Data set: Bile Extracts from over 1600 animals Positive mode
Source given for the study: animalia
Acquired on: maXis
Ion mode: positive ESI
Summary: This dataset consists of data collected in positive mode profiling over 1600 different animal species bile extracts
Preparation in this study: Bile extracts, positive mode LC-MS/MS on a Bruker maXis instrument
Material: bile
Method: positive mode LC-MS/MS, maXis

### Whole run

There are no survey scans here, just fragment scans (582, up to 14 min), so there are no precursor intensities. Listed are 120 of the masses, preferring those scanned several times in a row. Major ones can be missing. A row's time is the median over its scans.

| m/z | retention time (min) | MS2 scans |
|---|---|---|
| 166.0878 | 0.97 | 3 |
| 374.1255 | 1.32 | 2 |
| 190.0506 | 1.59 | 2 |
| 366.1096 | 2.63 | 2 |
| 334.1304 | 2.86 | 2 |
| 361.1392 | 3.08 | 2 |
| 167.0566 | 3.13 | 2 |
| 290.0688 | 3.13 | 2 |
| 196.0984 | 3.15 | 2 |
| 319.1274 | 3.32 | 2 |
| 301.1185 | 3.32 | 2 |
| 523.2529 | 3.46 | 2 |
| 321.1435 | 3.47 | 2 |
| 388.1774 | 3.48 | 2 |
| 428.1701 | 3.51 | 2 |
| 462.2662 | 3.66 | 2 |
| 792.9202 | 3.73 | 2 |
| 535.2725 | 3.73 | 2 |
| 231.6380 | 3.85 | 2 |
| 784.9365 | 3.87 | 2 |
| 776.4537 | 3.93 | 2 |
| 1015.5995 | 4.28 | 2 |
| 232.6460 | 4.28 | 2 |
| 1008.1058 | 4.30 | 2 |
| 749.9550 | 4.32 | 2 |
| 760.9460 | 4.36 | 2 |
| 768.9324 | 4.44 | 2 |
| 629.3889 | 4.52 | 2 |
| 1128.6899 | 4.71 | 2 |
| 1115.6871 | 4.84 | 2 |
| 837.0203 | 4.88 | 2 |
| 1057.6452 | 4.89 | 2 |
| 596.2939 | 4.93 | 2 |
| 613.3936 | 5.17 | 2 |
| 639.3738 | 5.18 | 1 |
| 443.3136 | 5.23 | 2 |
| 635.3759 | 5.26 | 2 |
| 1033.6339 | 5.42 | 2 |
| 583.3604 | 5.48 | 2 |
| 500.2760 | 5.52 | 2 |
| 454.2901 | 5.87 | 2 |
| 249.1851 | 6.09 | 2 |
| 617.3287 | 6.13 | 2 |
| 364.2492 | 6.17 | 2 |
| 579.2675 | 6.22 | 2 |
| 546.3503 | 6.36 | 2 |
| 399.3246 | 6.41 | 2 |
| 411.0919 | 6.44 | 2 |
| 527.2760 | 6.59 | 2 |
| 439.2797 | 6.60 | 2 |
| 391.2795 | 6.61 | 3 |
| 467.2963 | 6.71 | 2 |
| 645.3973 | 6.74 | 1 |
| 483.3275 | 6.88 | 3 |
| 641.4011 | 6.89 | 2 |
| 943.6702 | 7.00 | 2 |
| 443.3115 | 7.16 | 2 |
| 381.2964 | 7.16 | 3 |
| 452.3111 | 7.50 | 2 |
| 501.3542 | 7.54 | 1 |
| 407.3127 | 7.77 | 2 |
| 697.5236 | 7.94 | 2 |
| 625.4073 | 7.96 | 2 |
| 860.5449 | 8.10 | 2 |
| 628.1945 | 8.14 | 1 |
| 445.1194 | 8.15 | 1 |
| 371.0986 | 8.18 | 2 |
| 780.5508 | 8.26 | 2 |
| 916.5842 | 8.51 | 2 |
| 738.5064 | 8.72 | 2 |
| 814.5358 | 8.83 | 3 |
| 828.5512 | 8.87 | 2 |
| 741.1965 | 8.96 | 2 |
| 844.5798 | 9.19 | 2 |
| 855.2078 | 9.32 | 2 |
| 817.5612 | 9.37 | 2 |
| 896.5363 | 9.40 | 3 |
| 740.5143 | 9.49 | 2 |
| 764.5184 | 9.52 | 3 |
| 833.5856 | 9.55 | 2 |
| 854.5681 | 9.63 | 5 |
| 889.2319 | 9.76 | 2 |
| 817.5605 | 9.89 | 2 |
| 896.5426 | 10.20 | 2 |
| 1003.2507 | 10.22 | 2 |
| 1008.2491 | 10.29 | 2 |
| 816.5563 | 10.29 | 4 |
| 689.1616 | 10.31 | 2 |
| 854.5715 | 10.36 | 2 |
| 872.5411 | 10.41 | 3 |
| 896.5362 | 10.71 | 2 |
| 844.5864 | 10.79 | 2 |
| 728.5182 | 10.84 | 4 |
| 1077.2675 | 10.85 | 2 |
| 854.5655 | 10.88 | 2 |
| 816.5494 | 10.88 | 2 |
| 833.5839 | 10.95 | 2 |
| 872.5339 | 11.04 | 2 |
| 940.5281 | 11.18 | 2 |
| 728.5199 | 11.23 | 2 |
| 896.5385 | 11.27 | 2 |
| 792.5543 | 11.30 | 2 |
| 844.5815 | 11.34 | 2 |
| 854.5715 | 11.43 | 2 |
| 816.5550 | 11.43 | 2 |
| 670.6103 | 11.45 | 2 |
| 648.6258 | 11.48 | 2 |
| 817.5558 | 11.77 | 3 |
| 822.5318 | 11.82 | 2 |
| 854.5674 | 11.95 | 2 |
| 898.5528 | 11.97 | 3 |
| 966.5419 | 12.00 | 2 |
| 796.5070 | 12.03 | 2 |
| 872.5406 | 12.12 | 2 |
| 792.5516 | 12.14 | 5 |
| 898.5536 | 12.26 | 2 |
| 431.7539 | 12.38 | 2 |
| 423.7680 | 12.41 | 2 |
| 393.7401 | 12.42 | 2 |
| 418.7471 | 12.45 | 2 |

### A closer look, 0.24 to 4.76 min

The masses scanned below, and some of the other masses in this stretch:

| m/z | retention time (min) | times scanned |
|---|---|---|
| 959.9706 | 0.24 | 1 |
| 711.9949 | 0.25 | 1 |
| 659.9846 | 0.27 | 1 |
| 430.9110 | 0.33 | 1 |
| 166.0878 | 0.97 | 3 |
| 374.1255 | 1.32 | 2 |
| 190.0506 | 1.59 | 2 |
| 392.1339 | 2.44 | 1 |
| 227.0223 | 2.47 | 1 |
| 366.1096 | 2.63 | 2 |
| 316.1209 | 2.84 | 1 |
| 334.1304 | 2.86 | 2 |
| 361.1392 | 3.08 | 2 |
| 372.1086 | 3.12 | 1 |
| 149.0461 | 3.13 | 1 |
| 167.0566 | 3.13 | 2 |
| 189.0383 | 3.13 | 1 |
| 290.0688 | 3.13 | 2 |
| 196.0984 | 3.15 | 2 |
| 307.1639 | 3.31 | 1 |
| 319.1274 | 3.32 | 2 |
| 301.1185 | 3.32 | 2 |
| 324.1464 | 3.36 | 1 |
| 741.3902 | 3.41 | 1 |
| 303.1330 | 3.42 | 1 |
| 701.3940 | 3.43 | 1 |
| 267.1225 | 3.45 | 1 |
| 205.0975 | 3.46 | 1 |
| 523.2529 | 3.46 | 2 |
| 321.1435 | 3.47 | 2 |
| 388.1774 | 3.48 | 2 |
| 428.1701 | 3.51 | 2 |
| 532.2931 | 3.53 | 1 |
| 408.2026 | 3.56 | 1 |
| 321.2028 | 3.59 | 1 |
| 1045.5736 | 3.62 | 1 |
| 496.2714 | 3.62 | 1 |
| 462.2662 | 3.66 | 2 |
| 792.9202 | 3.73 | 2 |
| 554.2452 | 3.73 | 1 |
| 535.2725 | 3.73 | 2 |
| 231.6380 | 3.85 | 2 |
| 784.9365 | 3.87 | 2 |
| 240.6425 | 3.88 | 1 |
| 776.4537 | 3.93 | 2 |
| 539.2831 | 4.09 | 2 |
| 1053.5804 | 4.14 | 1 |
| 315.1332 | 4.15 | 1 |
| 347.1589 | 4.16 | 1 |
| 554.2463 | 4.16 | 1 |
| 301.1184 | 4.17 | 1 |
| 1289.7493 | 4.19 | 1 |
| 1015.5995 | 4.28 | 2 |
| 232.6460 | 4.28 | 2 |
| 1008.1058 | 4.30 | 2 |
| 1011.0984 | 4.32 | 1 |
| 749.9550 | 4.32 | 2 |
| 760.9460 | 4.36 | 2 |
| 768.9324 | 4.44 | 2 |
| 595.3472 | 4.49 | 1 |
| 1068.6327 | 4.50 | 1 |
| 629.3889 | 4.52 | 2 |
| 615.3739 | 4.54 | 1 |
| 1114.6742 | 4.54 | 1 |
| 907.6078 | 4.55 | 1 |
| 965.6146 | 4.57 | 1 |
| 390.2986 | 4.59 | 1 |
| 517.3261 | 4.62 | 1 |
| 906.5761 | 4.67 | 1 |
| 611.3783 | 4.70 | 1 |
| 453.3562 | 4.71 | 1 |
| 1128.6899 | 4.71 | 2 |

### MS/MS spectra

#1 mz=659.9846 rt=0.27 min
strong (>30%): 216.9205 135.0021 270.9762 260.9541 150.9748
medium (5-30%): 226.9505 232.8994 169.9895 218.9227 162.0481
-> Reads as inorganic or metal-containing ion. This scan alone may not settle the call. (p = 0.75)

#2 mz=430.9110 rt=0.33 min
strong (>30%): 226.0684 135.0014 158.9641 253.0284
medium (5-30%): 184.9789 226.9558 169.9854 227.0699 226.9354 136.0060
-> Reads as salt cluster ion. This scan alone may not settle the call. (p = 0.63)

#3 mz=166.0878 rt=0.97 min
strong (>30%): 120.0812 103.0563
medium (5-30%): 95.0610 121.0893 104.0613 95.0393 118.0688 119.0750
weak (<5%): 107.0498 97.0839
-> Best ion formula, uncertain: C9H12NO2+. This scan alone may not settle the call. (p = 0.62).
Peak formulas, by exact mass:
103.0563 = C8H7+ loss of CH5NO2
107.0498 = C7H7O+ loss of C2H5NO
120.0812 = C8H10N+ loss of CH2O2
Chance of each structure for C9H11NO2 [M+H]+:
Phenylalanine, NC(Cc1ccccc1)C(=O)O: 0.07
Atrolactamide, CC(O)(C(N)=O)c1ccccc1: 0.03
not listed: 0.90

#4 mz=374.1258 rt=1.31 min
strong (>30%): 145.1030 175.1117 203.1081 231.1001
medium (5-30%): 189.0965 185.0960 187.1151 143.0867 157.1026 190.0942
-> Unassigned.

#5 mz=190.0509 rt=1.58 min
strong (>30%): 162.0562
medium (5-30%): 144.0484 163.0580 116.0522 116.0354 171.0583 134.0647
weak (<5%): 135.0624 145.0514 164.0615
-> C10H8NO3+; most likely C10H7NO3 as [M+H]+. No structure assigned. This scan alone may not settle the call. (p = 0.89).
Peak formulas, by exact mass:
162.0562 = C9H8NO2+ loss of CO
Chance of each structure for C10H7NO3 [M+H]+:
Kynurenic acid, O=C(O)c1cc(=O)c2ccccc2[nH]1: 0.25
8-hydroxy-2-quinolinecarboxylic acid, O=C(O)c1ccc2cccc(O)c2n1: 0.07
not listed: 0.68

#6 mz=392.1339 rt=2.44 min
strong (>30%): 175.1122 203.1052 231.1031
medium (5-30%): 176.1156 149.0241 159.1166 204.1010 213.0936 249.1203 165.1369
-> Not annotated.

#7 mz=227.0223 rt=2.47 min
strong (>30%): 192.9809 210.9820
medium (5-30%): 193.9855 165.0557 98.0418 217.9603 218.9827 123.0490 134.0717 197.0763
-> Reads as inorganic or metal-containing ion. This scan alone may not settle the call. (p = 0.78)

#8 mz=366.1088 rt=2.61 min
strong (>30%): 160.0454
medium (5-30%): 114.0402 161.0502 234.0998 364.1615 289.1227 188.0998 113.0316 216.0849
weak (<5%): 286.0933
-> Best ion formula, uncertain: C16H20N3O5S+. Some main peaks are unassigned, so the spectrum may be mixed.

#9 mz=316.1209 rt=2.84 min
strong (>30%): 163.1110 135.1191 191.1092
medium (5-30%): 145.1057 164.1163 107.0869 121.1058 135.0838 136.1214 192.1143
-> Best ion formula, uncertain: C14H22NO5S+. Another ion of the same compound would help confirm this. (p = 0.72).
Peak formulas, by exact mass:
107.0869 = C8H11+
135.0838 = C6H15OS+ loss of C8H7NO4
145.1057 = C8H17S+ loss of C6H5NO5
163.1110 = C11H15O+ loss of C3H7NO4S

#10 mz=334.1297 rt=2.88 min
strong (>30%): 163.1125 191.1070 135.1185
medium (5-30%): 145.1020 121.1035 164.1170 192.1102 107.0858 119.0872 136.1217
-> Best ion formula, uncertain: C14H24NO6S+. (p = 0.74).
Peak formulas, by exact mass:
107.0858 = C8H11+
119.0872 = C9H11+
135.1185 = C10H15+ loss of C4H9NO6S
145.1020 = C11H13+
163.1125 = C11H15O+ loss of C3H9NO5S
191.1070 = C12H15O2+

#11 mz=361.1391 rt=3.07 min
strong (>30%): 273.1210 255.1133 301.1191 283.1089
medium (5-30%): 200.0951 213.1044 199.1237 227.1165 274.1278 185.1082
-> C18H21N2O6+; most likely C18H20N2O6 as [M+H]+. No structure assigned. (p = 0.81).
Peak formulas, by exact mass:
185.1082 = C12H13N2+ loss of C6H8O6
199.1237 = C13H15N2+ loss of C5H6O6
213.1044 = C13H13N2O+ loss of C5H8O5
227.1165 = C14H15N2O+ loss of C4H6O5
255.1133 = C15H15N2O2+ loss of C3H6O4
283.1089 = C16H15N2O3+ loss of C2H6O3
301.1191 = C16H17N2O4+ loss of C2H4O2

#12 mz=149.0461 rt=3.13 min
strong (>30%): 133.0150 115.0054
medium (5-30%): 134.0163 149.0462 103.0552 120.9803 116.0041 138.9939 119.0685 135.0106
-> Best ion formula, uncertain: C6H13S2+. This scan alone may not settle the call.

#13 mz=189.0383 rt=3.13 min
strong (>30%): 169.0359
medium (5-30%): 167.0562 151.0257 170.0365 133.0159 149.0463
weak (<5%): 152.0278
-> Best ion formula, uncertain: C5H10NaO6+. Another ion of the same compound would help confirm this. Some main peaks are unassigned, so the spectrum may be mixed.

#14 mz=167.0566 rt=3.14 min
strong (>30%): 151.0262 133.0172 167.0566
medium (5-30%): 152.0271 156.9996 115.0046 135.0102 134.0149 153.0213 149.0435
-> Best ion formula, uncertain: C5H11O6+. This scan alone may not settle the call. Some main peaks are unassigned, so the spectrum may be mixed.

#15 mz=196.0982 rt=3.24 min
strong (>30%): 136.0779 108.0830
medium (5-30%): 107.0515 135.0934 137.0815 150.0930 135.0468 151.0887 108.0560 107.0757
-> Mass differences fit CH2O2 to 150.0930, C2H4O2 to 136.0779.

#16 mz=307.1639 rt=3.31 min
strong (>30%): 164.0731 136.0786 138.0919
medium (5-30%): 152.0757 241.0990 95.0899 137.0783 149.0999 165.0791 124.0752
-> The ion is C16H23N2O4+. This scan alone may not settle the call. Some main peaks are unassigned, so the spectrum may be mixed.

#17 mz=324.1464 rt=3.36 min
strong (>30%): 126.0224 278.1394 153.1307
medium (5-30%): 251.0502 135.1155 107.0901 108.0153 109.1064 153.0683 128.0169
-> C13H26NO6S+; most likely C13H25NO6S as [M+H]+. No structure assigned. (p = 0.91). Likely class: Fatty Acyls. This scan alone may not settle the call.
Peak formulas, by exact mass:
126.0224 = C2H8NO3S+ loss of C11H18O3
128.0169 = C5H6NOS+
135.1155 = C10H15+
278.1394 = C12H24NO4S+ loss of CH2O2
Chance of each structure for C13H25NO6S [M+H]+:
O=C(O)CCCCCCCCCC(=O)NCCS(=O)(=O)O (in silico): 0.17
not listed: 0.83

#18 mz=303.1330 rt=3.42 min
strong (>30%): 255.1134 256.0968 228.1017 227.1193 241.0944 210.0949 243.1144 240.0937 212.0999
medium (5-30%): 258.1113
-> Best ion formula, uncertain: C16H19N2O4+. (p = 0.54).
Peak formulas, by exact mass:
227.1193 = C14H15N2O+ loss of C2H4O3
228.1017 = C14H14NO2+ loss of C2H5NO2
243.1144 = C14H15N2O2+ loss of C2H4O2
255.1134 = C15H15N2O2+ loss of CH4O2
256.0968 = C15H14NO3+ loss of CH5NO
258.1113 = C15H16NO3+ loss of CH3NO

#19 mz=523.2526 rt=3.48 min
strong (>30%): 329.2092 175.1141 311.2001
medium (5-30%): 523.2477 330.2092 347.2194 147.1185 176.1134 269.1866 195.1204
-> Best ion formula, uncertain: C27H39O10+. Another ion of the same compound would help confirm this. (p = 0.60).
Peak formulas, by exact mass:
147.1185 = C11H15+
175.1141 = C12H15O+
311.2001 = C21H27O2+
329.2092 = C21H29O3+ loss of C6H10O7
347.2194 = C21H31O4+ loss of C6H8O6

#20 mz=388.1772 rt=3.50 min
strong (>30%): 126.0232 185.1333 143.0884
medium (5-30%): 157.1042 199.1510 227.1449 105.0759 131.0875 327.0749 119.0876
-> Best ion formula, uncertain: C18H30NO6S+. (p = 0.54).
Peak formulas, by exact mass:
126.0232 = C2H8NO3S+
143.0884 = C8H15S+
157.1042 = C9H17S+
185.1333 = C14H17+
199.1510 = C12H23S+ loss of C6H7NO6

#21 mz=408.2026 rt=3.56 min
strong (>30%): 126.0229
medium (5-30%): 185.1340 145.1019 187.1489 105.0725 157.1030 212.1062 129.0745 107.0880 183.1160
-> Best ion formula, uncertain: C20H32KN3NaO2+. Another ion of the same compound would help confirm this. (p = 0.61).
Peak formulas, by exact mass:
145.1019 = C11H13+
157.1030 = C12H13+
185.1340 = C14H17+
187.1489 = C14H19+

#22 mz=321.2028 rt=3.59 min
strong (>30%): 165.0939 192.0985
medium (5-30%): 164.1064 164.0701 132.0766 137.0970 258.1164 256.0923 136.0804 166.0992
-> The ion is C19H29O4+. This scan alone may not settle the call. Some main peaks are unassigned, so the spectrum may be mixed.

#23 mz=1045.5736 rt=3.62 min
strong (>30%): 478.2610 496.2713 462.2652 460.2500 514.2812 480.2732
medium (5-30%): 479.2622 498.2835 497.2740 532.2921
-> Best ion formula, uncertain: C52H89N2O15S2+. Another ion of the same compound would help confirm this. (p = 0.76)

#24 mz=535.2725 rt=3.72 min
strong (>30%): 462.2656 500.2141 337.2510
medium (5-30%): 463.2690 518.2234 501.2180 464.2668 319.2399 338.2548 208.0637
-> Best ion formula, uncertain: C27H44NaO7S+. Another ion of the same compound would help confirm this. (p = 0.89)

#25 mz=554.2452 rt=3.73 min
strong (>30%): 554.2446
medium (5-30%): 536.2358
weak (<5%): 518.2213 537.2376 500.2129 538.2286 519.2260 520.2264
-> Mass differences fit H2O to 536.2358, 3 H2O to 500.2129.

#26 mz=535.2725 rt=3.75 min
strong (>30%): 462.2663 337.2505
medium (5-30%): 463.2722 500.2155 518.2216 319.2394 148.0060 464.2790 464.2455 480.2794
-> Best ion formula, uncertain: C27H44NaO7S+. Another ion of the same compound would help confirm this. (p = 0.71)

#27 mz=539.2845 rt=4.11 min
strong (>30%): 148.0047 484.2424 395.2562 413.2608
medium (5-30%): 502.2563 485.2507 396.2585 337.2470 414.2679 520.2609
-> The ion is C26H45NNaO7S+. The selected precursor is its M+1 isotope peak. (p = 0.94)

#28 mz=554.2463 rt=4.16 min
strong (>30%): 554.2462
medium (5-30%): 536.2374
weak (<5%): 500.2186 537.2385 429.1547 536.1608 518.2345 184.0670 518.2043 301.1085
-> Best ion formula, uncertain: C29H36N3O8+. This scan alone may not settle the call. (p = 0.72).
Peak formulas, by exact mass:
301.1085 = C17H17O5+
429.1547 = C23H25O8+ loss of C6H11N3
500.2186 = C29H30N3O5+ loss of 3 H2O
518.2345 = C29H32N3O6+ loss of 2 H2O
536.2374 = C29H34N3O7+ loss of H2O
554.2462 = precursor

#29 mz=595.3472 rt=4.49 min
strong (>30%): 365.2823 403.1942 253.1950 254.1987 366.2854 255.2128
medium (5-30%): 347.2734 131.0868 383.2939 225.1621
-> Best ion formula, uncertain: C32H51O10+. (p = 0.80).
Peak formulas, by exact mass:
131.0868 = C10H11+
225.1621 = C17H21+
253.1950 = C19H25+
255.2128 = C19H27+
365.2823 = C26H37O+
383.2939 = C26H39O2+
403.1942 = C19H31O9+ loss of C13H20O

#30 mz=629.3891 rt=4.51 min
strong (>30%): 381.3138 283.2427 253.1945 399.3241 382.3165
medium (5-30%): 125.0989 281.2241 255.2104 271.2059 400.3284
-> Best ion formula, uncertain: C33H57O11+. This scan alone may not settle the call.

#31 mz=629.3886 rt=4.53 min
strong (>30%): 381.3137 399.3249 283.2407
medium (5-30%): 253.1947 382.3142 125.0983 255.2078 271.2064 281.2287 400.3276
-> Best ion formula, uncertain: C33H57O11+.

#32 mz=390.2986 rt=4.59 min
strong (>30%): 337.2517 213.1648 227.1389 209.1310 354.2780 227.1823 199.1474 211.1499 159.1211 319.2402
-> Best ion formula, uncertain: C24H40NO3+. (p = 0.68).
Peak formulas, by exact mass:
199.1474 = C15H19+ loss of C9H21NO3
209.1310 = C16H17+
211.1499 = C16H19+
213.1648 = C16H21+ loss of C8H19NO3
227.1823 = C17H23+ loss of C7H17NO3
319.2402 = C24H31+
337.2517 = C24H33O+ loss of 2 H2O + NH3
354.2780 = C24H36NO+ loss of 2 H2O
Chance of each structure for C24H41NO4 [M+H-H2O]+:
CC(CCC(N)=O)C1CCC2C3C(O)CC4CC(O)CCC4(C)C3CC(O)C12C: 0.47
not listed: 0.53

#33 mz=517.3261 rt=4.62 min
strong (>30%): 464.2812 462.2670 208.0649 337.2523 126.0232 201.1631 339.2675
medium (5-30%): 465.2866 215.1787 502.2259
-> Tentatively Taurodeoxycholic acid, CC(CCC(=O)NCCS(=O)(=O)O)C1CCC2C3CCC4CC(O)CCC4(C)C3CC(O)C12C (C26H45NO6S, [M+NH4]+). (p = 0.57).
Peak formulas, by exact mass:
126.0232 = C2H8NO3S+
201.1631 = C15H21+
208.0649 = C7H14NO4S+
215.1787 = C16H23+
464.2812 = C26H42NO4S+ loss of 2 H2O + NH3
Chance of each structure for C26H45NO6S [M+NH4]+:
Taurodeoxycholic acid, CC(CCC(=O)NCCS(=O)(=O)O)C1CCC2C3CCC4CC(O)CCC4(C)C3CC(O)C12C: 0.57
CC(CCC(=O)NCCS(=O)(=O)O)C1CCC2C3C(O)CC4CCCCC4(C)C3CC(O)C12C: 0.05
CC(CCC(=O)NCCS(=O)(=O)O)C1CCC2C1C(C)CC1C2C(O)CC2CC(O)CCC21C: 0.04
not listed: 0.34

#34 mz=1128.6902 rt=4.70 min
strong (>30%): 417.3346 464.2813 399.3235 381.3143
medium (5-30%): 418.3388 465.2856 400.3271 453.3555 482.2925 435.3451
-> Best ion formula, uncertain: C58H102N3O14S2+. (p = 0.86) Likely class: Steroids and steroid derivatives. Another ion of the same compound would help confirm this.

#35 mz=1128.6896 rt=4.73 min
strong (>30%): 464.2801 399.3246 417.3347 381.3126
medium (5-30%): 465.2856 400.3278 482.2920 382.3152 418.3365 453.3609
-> Best ion formula, uncertain: C58H102N3O14S2+. (p = 0.90) Likely class: Steroids and steroid derivatives. Another ion of the same compound would help confirm this.

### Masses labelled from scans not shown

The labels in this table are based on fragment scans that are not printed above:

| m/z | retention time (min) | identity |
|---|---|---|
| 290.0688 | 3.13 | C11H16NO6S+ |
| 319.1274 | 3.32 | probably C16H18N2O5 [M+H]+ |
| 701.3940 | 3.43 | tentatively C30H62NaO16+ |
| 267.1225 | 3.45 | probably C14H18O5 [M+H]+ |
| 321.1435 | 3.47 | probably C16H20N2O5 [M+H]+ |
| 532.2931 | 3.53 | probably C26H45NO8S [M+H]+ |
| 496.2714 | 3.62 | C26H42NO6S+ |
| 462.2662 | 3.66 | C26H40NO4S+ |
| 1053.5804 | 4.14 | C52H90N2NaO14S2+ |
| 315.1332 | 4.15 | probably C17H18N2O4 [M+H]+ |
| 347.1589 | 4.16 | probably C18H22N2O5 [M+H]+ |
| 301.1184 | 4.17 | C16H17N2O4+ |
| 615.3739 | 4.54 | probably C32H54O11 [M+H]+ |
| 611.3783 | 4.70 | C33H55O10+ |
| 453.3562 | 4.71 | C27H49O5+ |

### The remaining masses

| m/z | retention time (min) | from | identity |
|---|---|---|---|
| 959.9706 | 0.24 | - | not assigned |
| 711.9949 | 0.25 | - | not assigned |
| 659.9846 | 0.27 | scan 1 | probably an inorganic or metal-containing ion |
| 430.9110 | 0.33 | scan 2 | probably a salt cluster ion |
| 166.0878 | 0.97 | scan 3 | tentatively C9H12NO2+ |
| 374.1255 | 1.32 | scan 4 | not assigned |
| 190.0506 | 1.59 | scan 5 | probably C10H7NO3 [M+H]+ |
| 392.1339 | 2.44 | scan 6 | not assigned |
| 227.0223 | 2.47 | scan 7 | probably an inorganic or metal-containing ion |
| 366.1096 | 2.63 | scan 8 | tentatively C16H20N3O5S+ (the spectrum may be mixed) |
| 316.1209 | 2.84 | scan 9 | tentatively C14H22NO5S+ |
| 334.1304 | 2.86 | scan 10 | tentatively C14H24NO6S+ |
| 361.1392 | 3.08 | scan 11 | probably C18H20N2O6 [M+H]+ |
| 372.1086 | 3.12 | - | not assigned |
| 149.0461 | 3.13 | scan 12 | tentatively C6H13S2+ |
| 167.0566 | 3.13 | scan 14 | tentatively C5H11O6+ (the spectrum may be mixed) |
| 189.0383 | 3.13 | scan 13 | tentatively C5H10NaO6+ (the spectrum may be mixed) |
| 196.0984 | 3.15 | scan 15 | not assigned |
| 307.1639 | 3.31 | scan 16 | probably C16H23N2O4+ (the spectrum may be mixed) |
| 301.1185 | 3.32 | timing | probably [M+H-H2O]+ of the molecule that gives 319.1274 (C16H18N2O5) |
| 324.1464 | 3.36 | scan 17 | probably C13H25NO6S [M+H]+ |
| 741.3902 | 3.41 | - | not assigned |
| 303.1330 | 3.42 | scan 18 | tentatively C16H19N2O4+ |
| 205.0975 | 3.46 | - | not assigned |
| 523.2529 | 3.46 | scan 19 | tentatively C27H39O10+ |
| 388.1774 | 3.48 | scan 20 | tentatively C18H30NO6S+ |
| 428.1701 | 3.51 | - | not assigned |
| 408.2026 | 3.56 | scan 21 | tentatively C20H32KN3NaO2+ |
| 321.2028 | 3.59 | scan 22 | probably C19H29O4+ (the spectrum may be mixed) |
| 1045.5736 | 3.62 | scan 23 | tentatively C52H89N2O15S2+ |
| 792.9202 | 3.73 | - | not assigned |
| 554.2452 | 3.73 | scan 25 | not assigned |
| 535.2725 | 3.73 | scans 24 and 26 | tentatively C27H44NaO7S+ |
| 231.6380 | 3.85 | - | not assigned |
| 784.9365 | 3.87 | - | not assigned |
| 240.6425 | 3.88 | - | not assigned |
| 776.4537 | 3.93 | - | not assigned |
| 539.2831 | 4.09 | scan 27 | perhaps an isotope peak of C26H45NNaO7S+ |
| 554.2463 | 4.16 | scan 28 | tentatively C29H36N3O8+ |
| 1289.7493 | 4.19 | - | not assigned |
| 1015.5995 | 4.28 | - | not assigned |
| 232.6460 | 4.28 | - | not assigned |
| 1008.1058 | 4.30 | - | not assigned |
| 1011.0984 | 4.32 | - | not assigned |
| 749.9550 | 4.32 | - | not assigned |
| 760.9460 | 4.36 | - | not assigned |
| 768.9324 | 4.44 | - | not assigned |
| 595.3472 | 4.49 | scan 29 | tentatively C32H51O10+ |
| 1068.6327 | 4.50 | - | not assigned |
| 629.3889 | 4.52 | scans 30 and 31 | tentatively C33H57O11+ |
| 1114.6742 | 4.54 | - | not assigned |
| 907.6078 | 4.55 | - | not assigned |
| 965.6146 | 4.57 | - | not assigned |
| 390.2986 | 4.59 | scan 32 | tentatively C24H40NO3+ |
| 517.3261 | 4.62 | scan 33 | tentatively Taurodeoxycholic acid, C26H45NO6S [M+NH4]+ |
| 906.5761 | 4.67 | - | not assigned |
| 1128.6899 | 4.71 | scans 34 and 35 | tentatively C58H102N3O14S2+ |

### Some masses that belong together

- At 3.32 min, 2 masses probably come from one molecule, C16H18N2O5: 319.1274 [M+H]+ and 301.1185 [M+H-H2O]+.